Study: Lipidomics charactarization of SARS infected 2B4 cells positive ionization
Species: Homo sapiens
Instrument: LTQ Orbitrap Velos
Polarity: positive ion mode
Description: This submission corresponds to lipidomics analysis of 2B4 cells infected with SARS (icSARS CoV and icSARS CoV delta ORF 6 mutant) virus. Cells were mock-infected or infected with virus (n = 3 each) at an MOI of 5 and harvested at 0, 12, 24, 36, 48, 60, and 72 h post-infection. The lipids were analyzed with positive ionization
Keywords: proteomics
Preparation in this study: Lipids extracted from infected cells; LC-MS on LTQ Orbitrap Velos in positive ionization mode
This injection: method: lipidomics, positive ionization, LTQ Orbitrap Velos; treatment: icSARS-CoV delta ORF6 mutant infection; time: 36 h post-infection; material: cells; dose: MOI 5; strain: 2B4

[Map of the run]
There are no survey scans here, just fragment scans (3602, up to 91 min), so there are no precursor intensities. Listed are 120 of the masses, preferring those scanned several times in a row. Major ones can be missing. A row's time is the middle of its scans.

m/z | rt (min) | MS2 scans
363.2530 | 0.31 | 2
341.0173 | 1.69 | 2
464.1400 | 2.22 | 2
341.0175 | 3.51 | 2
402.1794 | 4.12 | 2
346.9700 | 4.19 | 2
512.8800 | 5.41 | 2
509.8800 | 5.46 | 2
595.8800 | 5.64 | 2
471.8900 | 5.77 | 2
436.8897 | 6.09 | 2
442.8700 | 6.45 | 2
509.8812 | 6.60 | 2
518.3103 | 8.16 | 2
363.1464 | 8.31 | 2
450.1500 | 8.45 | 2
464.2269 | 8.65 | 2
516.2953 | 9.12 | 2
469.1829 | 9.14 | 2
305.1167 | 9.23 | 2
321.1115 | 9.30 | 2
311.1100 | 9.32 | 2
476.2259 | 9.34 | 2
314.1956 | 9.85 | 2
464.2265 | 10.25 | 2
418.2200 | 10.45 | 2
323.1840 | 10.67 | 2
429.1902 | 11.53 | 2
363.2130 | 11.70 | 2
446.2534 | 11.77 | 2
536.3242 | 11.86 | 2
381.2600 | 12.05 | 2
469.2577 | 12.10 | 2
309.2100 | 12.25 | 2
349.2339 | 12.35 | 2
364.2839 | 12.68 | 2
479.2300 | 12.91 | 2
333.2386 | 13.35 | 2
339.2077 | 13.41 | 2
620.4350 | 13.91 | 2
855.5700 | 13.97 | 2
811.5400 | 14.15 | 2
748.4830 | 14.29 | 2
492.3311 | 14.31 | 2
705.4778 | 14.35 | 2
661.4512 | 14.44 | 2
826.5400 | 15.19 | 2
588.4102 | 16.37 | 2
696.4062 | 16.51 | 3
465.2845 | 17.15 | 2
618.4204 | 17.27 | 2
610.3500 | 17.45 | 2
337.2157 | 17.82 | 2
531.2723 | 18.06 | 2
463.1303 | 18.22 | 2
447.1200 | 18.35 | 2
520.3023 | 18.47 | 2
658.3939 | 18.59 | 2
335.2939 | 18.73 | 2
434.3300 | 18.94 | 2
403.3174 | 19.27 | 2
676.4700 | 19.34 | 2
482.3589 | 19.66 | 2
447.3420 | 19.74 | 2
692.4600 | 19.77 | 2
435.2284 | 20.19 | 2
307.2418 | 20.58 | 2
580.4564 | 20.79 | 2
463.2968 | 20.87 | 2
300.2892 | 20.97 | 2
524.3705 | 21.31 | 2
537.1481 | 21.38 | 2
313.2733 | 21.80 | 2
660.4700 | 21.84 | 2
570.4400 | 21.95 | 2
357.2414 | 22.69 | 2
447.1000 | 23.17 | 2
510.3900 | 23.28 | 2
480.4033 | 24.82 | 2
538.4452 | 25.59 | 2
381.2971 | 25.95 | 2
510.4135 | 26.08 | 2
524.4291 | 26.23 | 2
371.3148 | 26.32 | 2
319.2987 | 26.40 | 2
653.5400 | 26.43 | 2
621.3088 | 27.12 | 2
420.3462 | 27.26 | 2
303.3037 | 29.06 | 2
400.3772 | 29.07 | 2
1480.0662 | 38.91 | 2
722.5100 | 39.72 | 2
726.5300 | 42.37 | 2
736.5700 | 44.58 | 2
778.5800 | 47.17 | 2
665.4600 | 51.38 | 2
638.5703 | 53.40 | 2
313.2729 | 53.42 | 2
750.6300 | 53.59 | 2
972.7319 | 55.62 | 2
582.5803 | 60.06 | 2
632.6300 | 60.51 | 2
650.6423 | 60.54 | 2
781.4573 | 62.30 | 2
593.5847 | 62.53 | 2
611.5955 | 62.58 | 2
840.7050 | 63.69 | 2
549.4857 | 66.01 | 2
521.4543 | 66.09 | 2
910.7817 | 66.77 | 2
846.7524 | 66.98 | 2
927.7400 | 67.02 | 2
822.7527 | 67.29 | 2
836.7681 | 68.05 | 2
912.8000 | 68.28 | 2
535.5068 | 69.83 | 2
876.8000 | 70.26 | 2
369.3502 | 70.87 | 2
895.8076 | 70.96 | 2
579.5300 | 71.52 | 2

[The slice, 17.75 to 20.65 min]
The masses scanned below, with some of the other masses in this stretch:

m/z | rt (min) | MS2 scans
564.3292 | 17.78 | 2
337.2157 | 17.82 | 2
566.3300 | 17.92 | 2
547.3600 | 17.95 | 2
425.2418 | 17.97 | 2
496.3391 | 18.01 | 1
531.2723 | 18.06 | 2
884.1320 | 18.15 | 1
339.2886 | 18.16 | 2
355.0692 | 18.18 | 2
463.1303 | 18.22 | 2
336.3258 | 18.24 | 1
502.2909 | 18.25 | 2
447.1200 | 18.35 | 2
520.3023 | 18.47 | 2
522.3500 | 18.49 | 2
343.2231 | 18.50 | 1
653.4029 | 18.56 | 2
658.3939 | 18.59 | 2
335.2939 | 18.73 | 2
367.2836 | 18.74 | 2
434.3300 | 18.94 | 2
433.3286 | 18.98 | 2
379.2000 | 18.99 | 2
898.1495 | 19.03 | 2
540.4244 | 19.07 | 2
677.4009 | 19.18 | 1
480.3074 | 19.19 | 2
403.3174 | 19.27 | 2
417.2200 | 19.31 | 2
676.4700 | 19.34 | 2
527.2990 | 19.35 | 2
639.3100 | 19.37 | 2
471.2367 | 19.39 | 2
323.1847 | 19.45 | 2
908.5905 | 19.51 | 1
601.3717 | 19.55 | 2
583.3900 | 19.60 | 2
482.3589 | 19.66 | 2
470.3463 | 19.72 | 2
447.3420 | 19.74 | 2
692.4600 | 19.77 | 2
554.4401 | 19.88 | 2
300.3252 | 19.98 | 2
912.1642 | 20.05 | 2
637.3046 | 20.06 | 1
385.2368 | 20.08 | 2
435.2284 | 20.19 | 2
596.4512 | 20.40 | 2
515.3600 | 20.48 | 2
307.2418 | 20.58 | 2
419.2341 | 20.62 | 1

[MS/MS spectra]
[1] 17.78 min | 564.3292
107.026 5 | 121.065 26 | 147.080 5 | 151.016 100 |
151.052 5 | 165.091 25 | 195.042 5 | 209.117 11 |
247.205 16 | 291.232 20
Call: Tentative composition C25H52NNaO9P+. Another ion of the same compound would help confirm this.

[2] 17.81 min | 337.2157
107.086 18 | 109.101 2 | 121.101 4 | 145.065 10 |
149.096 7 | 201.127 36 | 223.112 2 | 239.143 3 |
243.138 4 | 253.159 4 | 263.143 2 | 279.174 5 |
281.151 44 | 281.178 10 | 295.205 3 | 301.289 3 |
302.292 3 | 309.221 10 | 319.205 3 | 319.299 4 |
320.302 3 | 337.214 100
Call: Losses from the precursor: CO to 309.221. Fragments with one fitting formula: 149.096 C10H13O+, 121.101 C9H13+, 107.086 C8H11+. No confident formula. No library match.

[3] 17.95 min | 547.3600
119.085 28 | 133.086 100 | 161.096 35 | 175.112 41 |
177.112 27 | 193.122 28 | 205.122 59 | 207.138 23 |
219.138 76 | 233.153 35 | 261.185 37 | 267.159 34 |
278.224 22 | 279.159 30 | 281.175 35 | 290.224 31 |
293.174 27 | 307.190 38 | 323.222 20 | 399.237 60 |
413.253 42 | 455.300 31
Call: Fragments with one fitting formula: 133.086 C6H13O3+, 119.085 C9H11+. Often a marker: 133.086 (polyethylene glycol unit); isomers are possible. Formula candidates: C32H51O7+ 0.51. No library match.

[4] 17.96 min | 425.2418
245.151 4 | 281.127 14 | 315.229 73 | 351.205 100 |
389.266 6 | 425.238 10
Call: Formula candidates: C25H33N2O4+ 0.68; C21H39NaO5P+ 0.10. If right, neutral C25H32N2O4, [M+H]+. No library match.

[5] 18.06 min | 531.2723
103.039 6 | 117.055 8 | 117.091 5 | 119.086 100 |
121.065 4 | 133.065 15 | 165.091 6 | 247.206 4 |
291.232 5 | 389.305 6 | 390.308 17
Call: Fragments with one fitting formula: 119.086 C9H11+, 117.055 C5H9O3+, 103.039 C4H7O3+. Formula candidates: C25H43N2O8S+ 0.17; C28H44NaO6S+ 0.09. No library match.

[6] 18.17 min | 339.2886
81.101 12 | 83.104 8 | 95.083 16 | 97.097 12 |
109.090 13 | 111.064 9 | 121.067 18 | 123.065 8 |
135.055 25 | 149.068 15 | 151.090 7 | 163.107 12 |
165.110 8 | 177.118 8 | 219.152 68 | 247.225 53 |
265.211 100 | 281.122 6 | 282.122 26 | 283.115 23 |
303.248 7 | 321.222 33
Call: The ion is C21H39O3+. This scan alone may not settle the call. Some main peaks are unassigned, so the spectrum may be mixed.

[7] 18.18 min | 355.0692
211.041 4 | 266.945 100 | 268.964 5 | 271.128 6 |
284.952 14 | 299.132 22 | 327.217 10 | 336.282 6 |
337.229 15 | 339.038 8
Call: Reads as siloxane background ion. This scan alone may not settle the call.

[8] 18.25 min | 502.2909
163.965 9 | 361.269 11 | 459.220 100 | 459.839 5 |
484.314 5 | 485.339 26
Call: The ion is C23H46NNaO7P+. This scan alone may not settle the call. Some main peaks are unassigned, so the spectrum may be mixed.

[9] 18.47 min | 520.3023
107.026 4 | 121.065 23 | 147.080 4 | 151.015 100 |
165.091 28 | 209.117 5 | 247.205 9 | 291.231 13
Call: Fragments with one fitting formula: 121.065 C8H9O+. Formula candidates: C25H47NO8P+ 0.59. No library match.

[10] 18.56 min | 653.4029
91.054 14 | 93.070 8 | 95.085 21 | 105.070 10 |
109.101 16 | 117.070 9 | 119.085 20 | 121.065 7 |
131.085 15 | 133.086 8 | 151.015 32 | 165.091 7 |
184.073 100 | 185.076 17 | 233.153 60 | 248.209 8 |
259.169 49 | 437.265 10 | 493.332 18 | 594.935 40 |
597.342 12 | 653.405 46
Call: Losses from the precursor: C4H8 to 597.342. Fragments with one fitting formula: 131.085 C10H11+, 119.085 C9H11+, 109.101 C8H13+, 95.085 C7H11+, 91.054 C7H7+. No confident formula. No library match.

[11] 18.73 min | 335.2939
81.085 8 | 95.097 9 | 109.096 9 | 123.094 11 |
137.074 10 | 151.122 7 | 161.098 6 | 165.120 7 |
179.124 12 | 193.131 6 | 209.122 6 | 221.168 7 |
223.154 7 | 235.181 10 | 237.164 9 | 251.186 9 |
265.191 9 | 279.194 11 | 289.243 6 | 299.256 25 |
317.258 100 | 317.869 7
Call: The ion is C22H39O2+. This scan alone may not settle the call. Some main peaks are unassigned, so the spectrum may be mixed.

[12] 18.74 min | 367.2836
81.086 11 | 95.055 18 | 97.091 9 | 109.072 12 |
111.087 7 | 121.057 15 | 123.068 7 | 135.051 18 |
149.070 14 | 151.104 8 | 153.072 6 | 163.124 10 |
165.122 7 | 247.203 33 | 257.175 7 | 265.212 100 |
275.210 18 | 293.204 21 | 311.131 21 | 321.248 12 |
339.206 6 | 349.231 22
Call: Tentative composition C22H39O4+. Some main peaks are unassigned, so the spectrum may be mixed.

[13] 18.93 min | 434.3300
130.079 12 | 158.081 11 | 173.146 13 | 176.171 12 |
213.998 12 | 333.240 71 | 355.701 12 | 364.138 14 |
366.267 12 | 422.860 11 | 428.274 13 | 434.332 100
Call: Losses from the precursor: C5H8 to 366.267. Fragments with one fitting formula: 158.081 C7H12NO3+. No confident formula. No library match.

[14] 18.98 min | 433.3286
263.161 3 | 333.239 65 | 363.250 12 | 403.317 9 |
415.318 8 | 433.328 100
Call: Losses from the precursor: H2O to 415.318, CH2O to 403.317. Formula candidates: C25H46NaO4+ 0.08. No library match.

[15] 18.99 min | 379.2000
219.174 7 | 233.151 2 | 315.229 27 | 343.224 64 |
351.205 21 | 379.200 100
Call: Losses from the precursor: CO to 351.205, HCl to 343.224. Tentative composition C20H33ClNaO3+.

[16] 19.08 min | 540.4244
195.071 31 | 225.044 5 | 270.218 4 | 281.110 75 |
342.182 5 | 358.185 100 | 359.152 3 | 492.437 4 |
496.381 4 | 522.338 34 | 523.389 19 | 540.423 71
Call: Tentative composition C31H58NO6+. This scan alone may not settle the call. Some main peaks are unassigned, so the spectrum may be mixed.

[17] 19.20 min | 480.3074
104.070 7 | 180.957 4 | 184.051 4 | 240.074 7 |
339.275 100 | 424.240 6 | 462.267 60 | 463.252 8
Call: A weak lead: LPE 18:1, C23H46NO7P, [M+H]+. This scan alone may not settle the call.

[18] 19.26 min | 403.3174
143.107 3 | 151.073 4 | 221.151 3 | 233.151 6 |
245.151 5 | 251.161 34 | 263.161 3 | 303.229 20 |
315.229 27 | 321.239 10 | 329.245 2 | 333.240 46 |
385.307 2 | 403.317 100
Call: Fragments with one fitting formula: 143.107 C8H15O2+. Formula candidates: C24H44NaO3+ 0.20. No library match.

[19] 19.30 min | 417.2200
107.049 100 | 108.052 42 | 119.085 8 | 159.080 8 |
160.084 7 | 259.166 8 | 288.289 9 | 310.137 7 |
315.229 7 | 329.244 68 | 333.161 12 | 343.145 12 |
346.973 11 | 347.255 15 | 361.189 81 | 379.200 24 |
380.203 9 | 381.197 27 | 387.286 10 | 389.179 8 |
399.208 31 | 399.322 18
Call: Fragments with one fitting formula: 119.085 C9H11+, 107.049 C7H7O+. No confident formula. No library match.

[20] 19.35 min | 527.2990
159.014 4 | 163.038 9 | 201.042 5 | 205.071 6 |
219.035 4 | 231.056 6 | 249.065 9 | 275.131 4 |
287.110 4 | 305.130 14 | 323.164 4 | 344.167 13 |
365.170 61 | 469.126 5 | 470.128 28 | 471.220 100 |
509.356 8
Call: Tentative composition C31H43O7+. This scan alone may not settle the call. Some main peaks are unassigned, so the spectrum may be mixed.

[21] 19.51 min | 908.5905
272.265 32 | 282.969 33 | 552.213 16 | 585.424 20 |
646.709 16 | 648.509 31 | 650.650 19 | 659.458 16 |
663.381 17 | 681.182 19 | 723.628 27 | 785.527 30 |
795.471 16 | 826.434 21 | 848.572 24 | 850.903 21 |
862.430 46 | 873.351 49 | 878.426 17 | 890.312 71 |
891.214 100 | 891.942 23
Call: Losses from the precursor: C2H4O2 to 848.572. No confident formula. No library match.

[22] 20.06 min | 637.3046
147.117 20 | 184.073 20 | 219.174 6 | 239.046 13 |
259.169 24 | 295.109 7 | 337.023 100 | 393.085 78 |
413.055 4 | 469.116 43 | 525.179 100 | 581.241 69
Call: Losses from the precursor: C4H8 to 581.241. Ion C33H51O8P2+, likely [M+H]+ of C33H50O8P2; structure open.
Structure candidates for C33H50O8P2 [M+H]+, most likely first:
CC(C)(C)c1ccc(OP2(=O)OCC3(CO2)COP(=O)(Oc2ccc(C(C)(C)C)cc2C(C)(C)C)OC3)c(C(C)(C)C)c1 (0.57)
something else (0.43)

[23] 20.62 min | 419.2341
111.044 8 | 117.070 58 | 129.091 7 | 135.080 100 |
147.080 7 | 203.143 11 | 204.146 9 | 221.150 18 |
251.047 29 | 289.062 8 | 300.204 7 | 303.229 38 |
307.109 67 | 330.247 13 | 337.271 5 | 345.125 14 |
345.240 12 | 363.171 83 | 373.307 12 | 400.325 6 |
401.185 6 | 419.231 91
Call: Losses from the precursor: C4H8 to 363.171. Fragments with one fitting formula: 135.080 C9H11O+, 129.091 C7H13O2+, 117.070 C9H9+, 111.044 C6H7O2+. No confident formula. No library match.

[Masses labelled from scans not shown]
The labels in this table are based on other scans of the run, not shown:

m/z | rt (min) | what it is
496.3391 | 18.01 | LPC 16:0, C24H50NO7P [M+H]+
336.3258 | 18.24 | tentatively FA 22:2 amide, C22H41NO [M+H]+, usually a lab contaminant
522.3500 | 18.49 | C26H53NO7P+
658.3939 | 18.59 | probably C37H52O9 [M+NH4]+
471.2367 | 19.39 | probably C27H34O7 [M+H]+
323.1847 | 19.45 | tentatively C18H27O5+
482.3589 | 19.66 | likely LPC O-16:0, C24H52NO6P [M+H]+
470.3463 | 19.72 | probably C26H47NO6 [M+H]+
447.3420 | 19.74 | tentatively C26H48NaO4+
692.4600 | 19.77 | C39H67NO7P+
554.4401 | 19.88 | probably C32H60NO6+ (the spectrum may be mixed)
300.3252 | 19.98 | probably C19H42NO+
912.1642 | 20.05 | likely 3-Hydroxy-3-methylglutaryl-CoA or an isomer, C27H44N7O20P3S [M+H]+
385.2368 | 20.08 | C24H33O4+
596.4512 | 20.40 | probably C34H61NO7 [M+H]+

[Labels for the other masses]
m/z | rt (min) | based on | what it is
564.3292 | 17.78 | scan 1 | tentatively C25H52NNaO9P+
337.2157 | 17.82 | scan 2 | unassigned
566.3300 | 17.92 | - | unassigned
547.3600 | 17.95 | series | likely a PEG-type polymer or detergent, one of a series with steps of C2H4O
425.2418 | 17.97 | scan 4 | unassigned
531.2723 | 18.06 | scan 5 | unassigned
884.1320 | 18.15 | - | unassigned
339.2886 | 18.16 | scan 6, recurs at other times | probably C21H39O3+ (the spectrum may be mixed) (perhaps background, or a peak's tail)
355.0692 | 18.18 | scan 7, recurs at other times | probably a siloxane background ion (perhaps background, or a peak's tail)
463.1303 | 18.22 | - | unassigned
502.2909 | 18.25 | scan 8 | probably C23H46NNaO7P+ (the spectrum may be mixed)
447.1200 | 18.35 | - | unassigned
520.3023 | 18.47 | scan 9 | unassigned
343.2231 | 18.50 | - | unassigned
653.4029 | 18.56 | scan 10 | unassigned
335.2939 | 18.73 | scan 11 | probably C22H39O2+ (the spectrum may be mixed)
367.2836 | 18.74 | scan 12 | tentatively C22H39O4+ (the spectrum may be mixed)
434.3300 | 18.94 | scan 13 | unassigned
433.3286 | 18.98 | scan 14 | unassigned
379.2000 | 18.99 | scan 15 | tentatively C20H33ClNaO3+
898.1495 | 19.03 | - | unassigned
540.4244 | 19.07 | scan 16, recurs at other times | tentatively C31H58NO6+ (the spectrum may be mixed) (perhaps background, or a peak's tail)
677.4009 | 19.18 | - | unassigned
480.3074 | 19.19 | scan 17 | tentatively LPE 18:1, C23H46NO7P [M+H]+
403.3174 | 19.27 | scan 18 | unassigned
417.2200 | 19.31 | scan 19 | unassigned
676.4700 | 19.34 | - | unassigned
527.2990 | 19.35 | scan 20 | tentatively C31H43O7+ (the spectrum may be mixed)
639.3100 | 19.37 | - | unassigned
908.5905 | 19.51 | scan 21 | unassigned
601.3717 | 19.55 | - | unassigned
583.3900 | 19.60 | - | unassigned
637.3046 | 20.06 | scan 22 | probably C33H50O8P2 [M+H]+
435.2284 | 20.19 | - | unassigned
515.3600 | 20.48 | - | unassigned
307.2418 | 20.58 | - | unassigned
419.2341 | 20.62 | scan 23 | unassigned